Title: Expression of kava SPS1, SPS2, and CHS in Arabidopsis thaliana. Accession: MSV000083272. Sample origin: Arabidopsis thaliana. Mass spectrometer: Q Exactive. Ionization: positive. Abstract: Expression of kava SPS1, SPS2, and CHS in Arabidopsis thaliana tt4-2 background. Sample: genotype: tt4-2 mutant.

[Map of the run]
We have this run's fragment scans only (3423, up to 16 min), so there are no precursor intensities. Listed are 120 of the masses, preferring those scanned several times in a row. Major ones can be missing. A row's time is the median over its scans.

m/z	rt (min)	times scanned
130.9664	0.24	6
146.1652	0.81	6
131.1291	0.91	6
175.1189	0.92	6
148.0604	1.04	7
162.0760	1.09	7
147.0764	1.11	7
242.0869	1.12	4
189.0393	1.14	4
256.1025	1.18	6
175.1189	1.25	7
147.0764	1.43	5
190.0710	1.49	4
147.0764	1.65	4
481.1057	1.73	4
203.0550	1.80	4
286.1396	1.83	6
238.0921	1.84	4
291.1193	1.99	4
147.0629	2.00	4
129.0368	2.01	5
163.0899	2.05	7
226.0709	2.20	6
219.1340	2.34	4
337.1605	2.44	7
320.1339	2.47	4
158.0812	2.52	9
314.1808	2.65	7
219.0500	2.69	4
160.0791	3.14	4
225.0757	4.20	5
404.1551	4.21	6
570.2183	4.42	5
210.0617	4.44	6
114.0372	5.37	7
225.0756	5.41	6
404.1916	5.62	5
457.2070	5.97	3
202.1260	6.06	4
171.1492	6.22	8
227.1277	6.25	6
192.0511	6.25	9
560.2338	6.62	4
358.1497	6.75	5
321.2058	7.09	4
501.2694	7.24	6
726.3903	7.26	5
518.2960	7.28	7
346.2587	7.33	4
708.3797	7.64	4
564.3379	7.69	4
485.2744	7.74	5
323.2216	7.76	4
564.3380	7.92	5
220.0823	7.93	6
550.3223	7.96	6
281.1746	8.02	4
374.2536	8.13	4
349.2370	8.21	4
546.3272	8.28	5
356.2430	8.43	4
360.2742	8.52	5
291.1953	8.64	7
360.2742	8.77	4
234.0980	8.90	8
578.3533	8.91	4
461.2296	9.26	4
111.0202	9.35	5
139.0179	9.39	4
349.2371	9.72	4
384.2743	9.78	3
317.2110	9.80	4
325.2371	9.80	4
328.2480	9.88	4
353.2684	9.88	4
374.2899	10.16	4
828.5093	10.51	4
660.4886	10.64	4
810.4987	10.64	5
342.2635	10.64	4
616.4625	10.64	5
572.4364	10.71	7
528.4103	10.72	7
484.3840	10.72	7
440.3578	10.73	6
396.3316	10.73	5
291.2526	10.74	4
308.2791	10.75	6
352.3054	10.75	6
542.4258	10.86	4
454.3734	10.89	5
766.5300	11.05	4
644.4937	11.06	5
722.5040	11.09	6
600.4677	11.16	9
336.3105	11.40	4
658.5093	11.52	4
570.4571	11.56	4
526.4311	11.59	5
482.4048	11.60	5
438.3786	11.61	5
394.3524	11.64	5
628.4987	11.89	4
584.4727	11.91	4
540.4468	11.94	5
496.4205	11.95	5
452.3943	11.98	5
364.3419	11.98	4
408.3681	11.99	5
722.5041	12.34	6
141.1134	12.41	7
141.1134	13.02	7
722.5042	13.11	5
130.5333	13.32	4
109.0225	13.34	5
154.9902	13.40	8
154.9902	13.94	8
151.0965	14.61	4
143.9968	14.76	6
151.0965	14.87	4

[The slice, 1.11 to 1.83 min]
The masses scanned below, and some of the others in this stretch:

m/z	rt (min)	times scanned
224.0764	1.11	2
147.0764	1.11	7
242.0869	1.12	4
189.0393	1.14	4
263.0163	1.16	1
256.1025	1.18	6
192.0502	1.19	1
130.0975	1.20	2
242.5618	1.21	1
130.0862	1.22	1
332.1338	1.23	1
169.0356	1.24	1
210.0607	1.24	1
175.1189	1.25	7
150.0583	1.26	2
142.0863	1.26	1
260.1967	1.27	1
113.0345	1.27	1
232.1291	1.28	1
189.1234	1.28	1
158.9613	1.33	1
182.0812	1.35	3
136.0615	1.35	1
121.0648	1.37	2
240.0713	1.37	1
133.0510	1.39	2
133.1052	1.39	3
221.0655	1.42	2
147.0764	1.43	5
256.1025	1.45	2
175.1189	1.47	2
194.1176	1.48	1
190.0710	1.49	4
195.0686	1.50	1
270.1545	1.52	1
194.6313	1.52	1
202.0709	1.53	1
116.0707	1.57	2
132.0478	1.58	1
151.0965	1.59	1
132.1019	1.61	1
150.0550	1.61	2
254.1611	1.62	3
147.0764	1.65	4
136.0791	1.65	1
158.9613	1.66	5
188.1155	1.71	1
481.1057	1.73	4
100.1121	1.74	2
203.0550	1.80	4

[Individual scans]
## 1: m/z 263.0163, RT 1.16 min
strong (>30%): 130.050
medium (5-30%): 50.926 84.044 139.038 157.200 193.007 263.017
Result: The ion is C7H12KO8+. This ion alone may not settle the call. Some main peaks are unassigned, so the spectrum may be mixed.

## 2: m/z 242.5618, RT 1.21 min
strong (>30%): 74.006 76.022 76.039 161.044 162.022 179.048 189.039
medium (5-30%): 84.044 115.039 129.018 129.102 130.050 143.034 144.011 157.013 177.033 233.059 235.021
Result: Unassigned.

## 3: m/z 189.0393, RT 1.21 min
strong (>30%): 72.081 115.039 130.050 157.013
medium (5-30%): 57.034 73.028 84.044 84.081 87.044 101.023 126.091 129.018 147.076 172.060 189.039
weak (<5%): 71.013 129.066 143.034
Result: Mass differences fit CH4O to 157.013, C2H4O2 to 129.018, C2H2O3 to 115.039. The ion is C7H9O6+. Some main peaks are unassigned, so the spectrum may be mixed.

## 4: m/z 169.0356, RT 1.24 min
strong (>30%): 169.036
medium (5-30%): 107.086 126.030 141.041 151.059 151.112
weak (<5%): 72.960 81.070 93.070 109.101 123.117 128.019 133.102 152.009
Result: Mass differences fit NH3 to 152.009, CO to 141.041, HNCO to 126.030. Tentatively Uric acid, O=c1[nH]c(=O)c2[nH]c(O)nc2[nH]1 (C5H4N4O3, [M+H]+).

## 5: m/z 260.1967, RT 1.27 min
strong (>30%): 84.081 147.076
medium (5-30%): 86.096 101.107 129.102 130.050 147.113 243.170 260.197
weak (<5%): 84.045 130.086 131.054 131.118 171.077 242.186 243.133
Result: Mass differences fit NH3 to 243.170. Tentatively H-Lys-Leu-OH, CC(C)CC(NC(=O)C(N)CCCCN)C(=O)O or a related isomer (C12H25N3O3, [M+H]+). Estimated probability 0.56. Class: Carboxylic acids and derivatives.

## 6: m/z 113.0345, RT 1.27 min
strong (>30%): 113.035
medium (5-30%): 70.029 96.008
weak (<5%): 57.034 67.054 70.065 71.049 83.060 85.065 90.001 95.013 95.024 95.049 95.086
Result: Mass differences fit NH3 to 96.008, H2O to 95.024, HNCO to 70.029. Likely Uracil, O=c1cc[nH]c(=O)[nH]1 (C4H4N2O2, [M+H]+). Estimated probability 0.79. Class: Diazines.
Possible structures for C4H4N2O2 [M+H]+ (probability): Uracil, O=c1cc[nH]c(=O)[nH]1 0.79; other 0.21

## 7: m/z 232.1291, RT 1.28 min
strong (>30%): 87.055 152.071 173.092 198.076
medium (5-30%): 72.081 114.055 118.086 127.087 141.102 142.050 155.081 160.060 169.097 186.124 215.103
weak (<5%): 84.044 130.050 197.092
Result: Mass differences fit NH3 to 215.103, CH2O2 to 186.124. C9H18N3O4+; most likely C9H17N3O4 as [M+H]+. No structure assigned. Estimated probability 0.97. Class: Carboxylic acids and derivatives.
Possible structures for C9H17N3O4 [M+H]+ (probability): Asn-Val, CC(C)C(NC(=O)C(N)CC(N)=O)C(=O)O 0.32; other 0.68

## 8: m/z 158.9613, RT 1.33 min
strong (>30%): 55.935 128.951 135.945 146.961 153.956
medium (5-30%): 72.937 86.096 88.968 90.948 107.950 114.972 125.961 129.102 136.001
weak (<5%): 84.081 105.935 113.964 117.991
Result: Likely salt cluster ion. Estimated probability 0.80.

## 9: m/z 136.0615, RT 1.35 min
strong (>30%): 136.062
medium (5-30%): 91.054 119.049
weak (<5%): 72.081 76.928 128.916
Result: Best ion formula, uncertain: C5H6N5+.

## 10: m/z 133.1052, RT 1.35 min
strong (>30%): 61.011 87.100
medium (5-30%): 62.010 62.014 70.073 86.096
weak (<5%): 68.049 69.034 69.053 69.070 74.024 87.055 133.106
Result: Mass differences fit CH2O2 to 87.100.

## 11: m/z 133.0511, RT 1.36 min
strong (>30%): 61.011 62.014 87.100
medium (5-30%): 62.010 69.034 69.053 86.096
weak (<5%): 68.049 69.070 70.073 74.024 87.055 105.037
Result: Fragments with one fitting formula: 69.034 C4H5O+.

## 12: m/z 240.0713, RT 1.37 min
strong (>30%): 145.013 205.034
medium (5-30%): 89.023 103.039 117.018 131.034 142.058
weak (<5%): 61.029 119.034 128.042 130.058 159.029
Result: Mass differences fit H2O + NH3 to 205.034. Best ion formula, uncertain: C7H14NO8+. Estimated probability 0.76.

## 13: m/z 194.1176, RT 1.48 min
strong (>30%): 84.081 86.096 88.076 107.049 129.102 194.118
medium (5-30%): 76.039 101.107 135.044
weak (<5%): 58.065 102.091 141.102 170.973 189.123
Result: C11H16NO2+; most likely C11H15NO2 as [M+H]+. No structure assigned. Estimated probability 0.86.

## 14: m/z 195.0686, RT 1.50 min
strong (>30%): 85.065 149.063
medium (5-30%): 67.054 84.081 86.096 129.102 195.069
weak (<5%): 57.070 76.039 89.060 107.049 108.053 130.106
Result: Mass differences fit CH2O2 to 149.063. Fragments with one fitting formula: 85.065 C5H9O+, 67.054 C5H7+.

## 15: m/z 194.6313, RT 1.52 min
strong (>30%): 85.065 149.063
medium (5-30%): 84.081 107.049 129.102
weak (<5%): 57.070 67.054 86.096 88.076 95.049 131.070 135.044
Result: Unknown.

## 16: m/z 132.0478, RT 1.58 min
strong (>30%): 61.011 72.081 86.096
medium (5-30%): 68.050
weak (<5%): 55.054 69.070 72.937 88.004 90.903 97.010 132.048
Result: Best ion formula, uncertain: C5H10NOS+. Estimated probability 0.51.
Possible structures for C5H9NOS [M+H]+ (probability): 3-cyanopropyl-methyl-oxidosulfanium, C[S+]([O-])CCCC#N 0.23; other 0.77

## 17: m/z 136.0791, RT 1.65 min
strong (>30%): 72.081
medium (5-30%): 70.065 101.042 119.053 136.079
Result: C5H14NOS+; most likely C5H13NOS as [M+H]+. No structure assigned. Estimated probability 0.99.
Possible structures for C5H13NOS [M+H]+ (probability): 4-methylsulfinylbutan-1-amine, CS(=O)CCCCN 0.30; other 0.70

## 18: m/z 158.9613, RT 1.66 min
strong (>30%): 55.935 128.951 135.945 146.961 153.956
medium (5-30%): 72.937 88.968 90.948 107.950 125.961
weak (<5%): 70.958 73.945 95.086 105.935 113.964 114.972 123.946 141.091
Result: Likely salt cluster ion. Estimated probability 0.80.

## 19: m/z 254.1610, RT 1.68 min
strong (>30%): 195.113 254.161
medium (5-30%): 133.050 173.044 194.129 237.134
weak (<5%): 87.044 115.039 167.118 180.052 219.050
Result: Tentatively Verpacamide A, NC(N)=NCCCC1NC(=O)C2CCCN2C1=O or a related isomer (C11H19N5O2, [M+H]+). Estimated probability 0.58. Class: Carboxylic acids and derivatives.

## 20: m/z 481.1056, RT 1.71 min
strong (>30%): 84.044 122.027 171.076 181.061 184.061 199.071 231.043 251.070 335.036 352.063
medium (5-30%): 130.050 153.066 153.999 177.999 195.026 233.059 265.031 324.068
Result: Mass differences fit C5H7NO3 to 352.063. C16H25N4O9S2+; most likely C16H24N4O9S2 as [M+H]+. No structure assigned. Estimated probability 0.72. Class: Carboxylic acids and derivatives.

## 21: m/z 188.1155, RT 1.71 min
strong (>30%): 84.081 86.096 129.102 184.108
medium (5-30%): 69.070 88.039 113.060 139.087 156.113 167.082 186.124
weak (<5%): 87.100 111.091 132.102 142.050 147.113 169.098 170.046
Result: Fragments with one fitting formula: 129.102 C6H13N2O+, 113.060 C6H9O2+, 86.096 C5H12N+, 84.081 C5H10N+, 69.070 C5H9+.

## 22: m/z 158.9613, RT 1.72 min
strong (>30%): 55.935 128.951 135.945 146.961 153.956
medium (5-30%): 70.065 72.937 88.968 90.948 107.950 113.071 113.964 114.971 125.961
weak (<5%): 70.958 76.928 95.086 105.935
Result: Likely salt cluster ion. Estimated probability 0.80.

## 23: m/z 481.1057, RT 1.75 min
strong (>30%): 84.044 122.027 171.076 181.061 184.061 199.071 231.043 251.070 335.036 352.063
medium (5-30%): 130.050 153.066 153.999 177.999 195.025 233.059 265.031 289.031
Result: Mass differences fit C5H7NO3 to 352.063. C16H25N4O9S2+; most likely C16H24N4O9S2 as [M+H]+. No structure assigned. Estimated probability 0.72. Class: Carboxylic acids and derivatives.

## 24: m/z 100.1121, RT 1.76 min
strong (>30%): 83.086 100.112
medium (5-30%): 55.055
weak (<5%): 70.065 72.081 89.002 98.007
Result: Best ion formula, uncertain: C6H14N+. Estimated probability 0.57.

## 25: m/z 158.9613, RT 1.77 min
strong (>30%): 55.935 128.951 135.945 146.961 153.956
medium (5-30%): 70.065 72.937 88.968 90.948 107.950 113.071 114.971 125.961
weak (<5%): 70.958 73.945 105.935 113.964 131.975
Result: Likely salt cluster ion. Estimated probability 0.80.

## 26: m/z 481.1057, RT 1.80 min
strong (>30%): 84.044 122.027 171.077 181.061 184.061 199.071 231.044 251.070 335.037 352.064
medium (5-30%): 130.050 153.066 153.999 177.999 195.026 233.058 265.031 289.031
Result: Mass differences fit C5H7NO3 to 352.064. C16H25N4O9S2+; most likely C16H24N4O9S2 as [M+H]+. No structure assigned. Estimated probability 0.72. Class: Carboxylic acids and derivatives.

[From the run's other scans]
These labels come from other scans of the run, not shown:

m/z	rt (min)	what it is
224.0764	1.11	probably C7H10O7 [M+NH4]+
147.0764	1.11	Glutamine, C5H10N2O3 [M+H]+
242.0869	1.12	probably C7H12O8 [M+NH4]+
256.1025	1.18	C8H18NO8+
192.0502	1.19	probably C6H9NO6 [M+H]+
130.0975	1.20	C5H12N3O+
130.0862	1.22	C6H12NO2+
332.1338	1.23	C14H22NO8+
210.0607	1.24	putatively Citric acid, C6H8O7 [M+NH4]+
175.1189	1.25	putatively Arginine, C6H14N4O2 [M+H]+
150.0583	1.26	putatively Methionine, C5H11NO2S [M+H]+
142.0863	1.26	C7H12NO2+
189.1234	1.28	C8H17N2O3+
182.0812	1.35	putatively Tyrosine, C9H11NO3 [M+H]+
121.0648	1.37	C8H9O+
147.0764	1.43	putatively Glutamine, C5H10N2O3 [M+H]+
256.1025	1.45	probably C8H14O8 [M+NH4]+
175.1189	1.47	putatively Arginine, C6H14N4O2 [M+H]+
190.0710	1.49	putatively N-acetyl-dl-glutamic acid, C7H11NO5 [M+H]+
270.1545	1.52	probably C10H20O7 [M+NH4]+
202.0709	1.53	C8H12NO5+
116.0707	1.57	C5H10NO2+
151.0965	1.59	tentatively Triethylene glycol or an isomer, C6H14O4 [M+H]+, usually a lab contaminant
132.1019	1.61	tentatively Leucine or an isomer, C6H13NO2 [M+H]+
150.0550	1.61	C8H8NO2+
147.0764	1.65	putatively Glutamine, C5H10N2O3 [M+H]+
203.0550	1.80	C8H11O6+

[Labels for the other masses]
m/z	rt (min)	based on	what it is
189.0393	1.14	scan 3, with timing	probably [M+H-2H2O]+ of the molecule that gives 242.0869 (C7H12O8)
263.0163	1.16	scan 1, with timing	probably [M+K]+ of the molecule that gives 242.0869 (C7H12O8)
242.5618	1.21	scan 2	no label
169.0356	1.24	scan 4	tentatively Uric acid, C5H4N4O3 [M+H]+
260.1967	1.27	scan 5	tentatively H-Lys-Leu-OH or an isomer, C12H25N3O3 [M+H]+
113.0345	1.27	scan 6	likely Uracil, C4H4N2O2 [M+H]+
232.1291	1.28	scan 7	probably C9H17N3O4 [M+H]+
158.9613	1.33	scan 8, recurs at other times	probably a salt cluster ion (perhaps background, or a peak's tail)
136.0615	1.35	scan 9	tentatively C5H6N5+
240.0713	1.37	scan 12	tentatively C7H14NO8+
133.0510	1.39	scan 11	no label
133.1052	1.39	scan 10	no label
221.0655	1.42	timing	probably [M+H-H2O]+ of the molecule that gives 256.1025 (C8H14O8)
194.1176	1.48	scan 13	probably C11H15NO2 [M+H]+
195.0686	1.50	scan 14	no label
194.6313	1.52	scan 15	no label
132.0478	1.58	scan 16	tentatively C5H10NOS+
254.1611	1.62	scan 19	tentatively Verpacamide A or an isomer, C11H19N5O2 [M+H]+
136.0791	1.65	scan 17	probably C5H13NOS [M+H]+
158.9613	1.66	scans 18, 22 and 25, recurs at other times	probably a salt cluster ion (perhaps background, or a peak's tail)
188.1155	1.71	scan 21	no label
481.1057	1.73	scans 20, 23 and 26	probably C16H24N4O9S2 [M+H]+
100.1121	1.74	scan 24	tentatively C6H14N+

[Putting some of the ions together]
- At 1.12 min, 3 masses probably come from one molecule, C7H12O8: 242.0869 [M+NH4]+, 263.0163 [M+K]+ and 189.0393 [M+H-2H2O]+.
- At 1.45 min, 2 masses probably come from one molecule, C8H14O8: 256.1025 [M+NH4]+ and 221.0655 [M+H-H2O]+.